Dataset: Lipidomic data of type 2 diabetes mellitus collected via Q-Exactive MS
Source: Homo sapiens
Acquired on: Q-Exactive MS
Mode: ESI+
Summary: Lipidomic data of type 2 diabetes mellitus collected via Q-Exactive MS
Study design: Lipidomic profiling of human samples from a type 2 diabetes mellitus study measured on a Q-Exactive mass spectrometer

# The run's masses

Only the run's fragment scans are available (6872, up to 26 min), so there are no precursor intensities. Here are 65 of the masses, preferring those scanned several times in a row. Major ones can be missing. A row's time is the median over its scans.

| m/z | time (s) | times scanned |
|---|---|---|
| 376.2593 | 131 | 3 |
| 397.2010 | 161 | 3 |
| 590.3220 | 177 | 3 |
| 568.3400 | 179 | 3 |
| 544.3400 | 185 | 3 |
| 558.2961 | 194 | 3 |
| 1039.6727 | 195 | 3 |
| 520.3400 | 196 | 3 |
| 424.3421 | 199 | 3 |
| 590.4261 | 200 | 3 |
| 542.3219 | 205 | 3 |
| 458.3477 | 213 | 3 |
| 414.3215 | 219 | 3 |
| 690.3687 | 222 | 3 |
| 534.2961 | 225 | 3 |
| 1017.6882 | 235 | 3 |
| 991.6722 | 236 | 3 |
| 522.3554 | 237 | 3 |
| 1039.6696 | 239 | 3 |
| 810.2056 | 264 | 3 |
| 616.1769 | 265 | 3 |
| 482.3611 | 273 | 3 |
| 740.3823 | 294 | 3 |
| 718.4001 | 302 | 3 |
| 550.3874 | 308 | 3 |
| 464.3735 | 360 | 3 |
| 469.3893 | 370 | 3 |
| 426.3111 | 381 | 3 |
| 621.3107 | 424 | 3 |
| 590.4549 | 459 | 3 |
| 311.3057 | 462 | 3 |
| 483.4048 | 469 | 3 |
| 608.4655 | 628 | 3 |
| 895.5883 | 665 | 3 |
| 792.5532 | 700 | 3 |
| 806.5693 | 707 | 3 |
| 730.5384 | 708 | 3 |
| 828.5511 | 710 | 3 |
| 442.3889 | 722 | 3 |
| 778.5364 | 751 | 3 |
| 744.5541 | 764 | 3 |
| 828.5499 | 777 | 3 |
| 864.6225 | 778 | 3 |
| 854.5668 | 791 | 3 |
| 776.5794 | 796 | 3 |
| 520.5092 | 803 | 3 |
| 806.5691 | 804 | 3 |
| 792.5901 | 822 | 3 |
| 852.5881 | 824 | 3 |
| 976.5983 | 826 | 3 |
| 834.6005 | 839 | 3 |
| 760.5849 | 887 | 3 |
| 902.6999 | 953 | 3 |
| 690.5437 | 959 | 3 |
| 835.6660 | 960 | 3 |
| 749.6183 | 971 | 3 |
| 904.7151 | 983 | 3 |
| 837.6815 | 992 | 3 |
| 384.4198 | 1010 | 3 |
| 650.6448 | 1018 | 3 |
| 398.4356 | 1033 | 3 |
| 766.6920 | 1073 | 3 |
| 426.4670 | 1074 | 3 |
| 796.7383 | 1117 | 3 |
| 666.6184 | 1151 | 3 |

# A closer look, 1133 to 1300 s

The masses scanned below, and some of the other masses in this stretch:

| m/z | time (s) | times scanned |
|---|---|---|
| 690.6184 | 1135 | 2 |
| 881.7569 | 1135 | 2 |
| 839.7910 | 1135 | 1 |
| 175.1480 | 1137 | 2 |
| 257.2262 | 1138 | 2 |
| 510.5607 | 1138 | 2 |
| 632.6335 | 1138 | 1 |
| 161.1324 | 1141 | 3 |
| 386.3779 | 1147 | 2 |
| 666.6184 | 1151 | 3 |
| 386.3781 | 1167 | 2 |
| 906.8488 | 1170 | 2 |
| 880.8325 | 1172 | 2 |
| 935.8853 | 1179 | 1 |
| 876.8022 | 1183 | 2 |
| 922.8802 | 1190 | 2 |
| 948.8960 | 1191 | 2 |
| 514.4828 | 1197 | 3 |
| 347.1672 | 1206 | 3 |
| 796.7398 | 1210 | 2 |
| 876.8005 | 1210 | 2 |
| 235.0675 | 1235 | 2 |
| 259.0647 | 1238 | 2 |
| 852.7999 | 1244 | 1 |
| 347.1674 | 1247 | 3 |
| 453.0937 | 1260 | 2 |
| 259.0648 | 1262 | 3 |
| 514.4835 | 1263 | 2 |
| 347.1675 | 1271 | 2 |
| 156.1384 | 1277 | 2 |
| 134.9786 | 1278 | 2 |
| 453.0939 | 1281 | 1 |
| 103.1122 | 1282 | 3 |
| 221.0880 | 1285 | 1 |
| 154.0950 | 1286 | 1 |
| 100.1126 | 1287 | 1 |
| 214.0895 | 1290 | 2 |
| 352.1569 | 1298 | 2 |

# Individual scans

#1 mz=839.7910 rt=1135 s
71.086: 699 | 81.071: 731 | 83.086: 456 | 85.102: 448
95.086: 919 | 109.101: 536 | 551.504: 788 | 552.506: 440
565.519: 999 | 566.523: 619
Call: The ion is C52H104NO6+. Likely class: Glycerolipids. What was isolated is the M+1 isotope of that ion.

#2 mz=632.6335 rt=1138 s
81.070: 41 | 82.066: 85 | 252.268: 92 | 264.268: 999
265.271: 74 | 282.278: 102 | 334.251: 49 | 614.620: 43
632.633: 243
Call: The ion is C42H82NO2+.

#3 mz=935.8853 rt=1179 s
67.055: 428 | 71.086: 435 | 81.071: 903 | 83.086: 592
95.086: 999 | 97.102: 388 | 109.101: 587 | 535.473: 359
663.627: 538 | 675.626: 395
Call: Tentative composition C59H116NO6+.

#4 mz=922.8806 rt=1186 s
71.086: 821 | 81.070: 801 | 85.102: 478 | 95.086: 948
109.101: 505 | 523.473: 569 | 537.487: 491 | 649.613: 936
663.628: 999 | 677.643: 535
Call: The ion is C58H116NO6+.
Assigned peaks: 71.086 C5H11+; 81.070 C6H9+; 85.102 C6H13+; 95.086 C7H11+; 109.101 C8H13+; 523.473 C33H63O4+; 649.613 C42H81O4+

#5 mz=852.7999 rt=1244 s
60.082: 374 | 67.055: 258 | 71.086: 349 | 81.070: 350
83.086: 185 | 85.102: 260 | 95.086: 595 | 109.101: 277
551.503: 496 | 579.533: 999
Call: Tentative composition C53H106NO6+.
Assigned peaks: 67.055 C5H7+; 71.086 C5H11+; 81.070 C6H9+; 83.086 C6H11+; 85.102 C6H13+; 95.086 C7H11+; 109.101 C8H13+; 551.503 C35H67O4+

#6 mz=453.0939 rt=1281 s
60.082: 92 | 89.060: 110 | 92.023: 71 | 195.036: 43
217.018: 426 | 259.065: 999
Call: Candidate ion formulas, none certain: C14H23N4O9P2+ 0.26. Small ions: 89.060 C4H9O2+, 60.082 C3H10N+.

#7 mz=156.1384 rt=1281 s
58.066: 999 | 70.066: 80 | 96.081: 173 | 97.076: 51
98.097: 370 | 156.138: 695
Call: Tentatively Triacetonamine, CC1(C)CC(=O)CC(C)(C)N1 (C9H17NO, [M+H]+).
Assigned peaks: 58.066 C3H8N+ (C6H10O lost); 70.066 C4H8N+ (C5H10O lost); 96.081 C6H10N+ (C3H8O lost); 98.097 C6H12N+ (C3H6O lost); 156.138 precursor
Chance of each structure for C9H17NO [M+H]+: Triacetonamine, CC1(C)CC(=O)CC(C)(C)N1, p=0.66; something else, p=0.34

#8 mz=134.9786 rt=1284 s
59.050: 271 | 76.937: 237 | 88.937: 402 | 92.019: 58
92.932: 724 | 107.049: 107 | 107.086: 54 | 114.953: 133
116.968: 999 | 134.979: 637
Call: Reads as inorganic or metal-containing ion.

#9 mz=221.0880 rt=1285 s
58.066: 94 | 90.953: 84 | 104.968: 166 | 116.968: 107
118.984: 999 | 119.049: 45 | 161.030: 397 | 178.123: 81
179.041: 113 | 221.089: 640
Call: Precursor loses C3H6 to 179.041.

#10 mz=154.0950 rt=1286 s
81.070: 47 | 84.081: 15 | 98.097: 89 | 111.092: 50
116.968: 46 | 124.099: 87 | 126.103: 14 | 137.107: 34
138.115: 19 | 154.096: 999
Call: The ion is C5H13N3NaO+. Another ion of the same compound would help confirm this.

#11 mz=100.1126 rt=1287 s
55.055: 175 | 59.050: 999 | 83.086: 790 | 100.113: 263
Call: The ion is C6H14N+.

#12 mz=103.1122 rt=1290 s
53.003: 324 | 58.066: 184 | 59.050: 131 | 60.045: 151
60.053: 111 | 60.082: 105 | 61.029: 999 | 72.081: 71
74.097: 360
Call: Small ions: 74.097 C4H12N+, 72.081 C4H10N+.

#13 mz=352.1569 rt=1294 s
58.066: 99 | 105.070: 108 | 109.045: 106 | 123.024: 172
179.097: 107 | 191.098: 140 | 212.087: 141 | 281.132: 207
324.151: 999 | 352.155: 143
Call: Small ions: 105.070 C8H9+, 58.066 C3H8N+.

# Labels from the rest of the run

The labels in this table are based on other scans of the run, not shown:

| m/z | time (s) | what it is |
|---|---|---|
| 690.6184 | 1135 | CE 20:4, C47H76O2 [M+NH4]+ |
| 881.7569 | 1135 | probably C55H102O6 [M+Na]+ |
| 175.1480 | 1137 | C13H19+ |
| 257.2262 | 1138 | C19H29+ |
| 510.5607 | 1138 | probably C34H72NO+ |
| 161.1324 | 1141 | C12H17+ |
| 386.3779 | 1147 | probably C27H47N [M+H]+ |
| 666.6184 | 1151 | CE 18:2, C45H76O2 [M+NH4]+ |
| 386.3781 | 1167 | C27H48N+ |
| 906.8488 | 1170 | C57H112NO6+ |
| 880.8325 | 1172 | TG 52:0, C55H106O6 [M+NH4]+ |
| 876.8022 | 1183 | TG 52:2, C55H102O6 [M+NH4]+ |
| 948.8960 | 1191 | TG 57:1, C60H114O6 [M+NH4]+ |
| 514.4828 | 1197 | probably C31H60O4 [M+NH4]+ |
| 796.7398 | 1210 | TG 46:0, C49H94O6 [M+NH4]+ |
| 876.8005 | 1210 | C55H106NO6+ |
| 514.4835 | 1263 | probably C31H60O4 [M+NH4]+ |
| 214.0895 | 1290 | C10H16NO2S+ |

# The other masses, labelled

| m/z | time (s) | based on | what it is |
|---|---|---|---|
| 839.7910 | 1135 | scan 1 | perhaps an isotope peak of C52H104NO6+ |
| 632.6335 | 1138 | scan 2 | probably C42H82NO2+ |
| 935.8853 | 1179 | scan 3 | perhaps an isotope peak of C59H116NO6+ |
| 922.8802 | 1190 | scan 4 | C58H116NO6+ |
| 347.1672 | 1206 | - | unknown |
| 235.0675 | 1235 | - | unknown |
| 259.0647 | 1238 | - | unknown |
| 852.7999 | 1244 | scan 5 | tentatively C53H106NO6+ |
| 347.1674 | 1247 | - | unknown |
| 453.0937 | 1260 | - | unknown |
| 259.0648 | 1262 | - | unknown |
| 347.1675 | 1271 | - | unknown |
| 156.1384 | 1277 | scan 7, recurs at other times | tentatively Triacetonamine, C9H17NO [M+H]+, usually a lab contaminant (perhaps background, or a peak's tail) |
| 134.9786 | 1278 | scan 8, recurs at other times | probably an inorganic or metal-containing ion (perhaps background, or a peak's tail) |
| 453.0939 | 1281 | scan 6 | unknown |
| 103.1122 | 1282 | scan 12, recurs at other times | unknown (perhaps background, or a peak's tail) |
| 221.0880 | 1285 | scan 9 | unknown |
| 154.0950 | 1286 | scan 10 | probably C5H13N3NaO+ |
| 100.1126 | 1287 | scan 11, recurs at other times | probably C6H14N+ (perhaps background, or a peak's tail) |
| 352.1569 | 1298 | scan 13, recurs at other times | unknown (perhaps background, or a peak's tail) |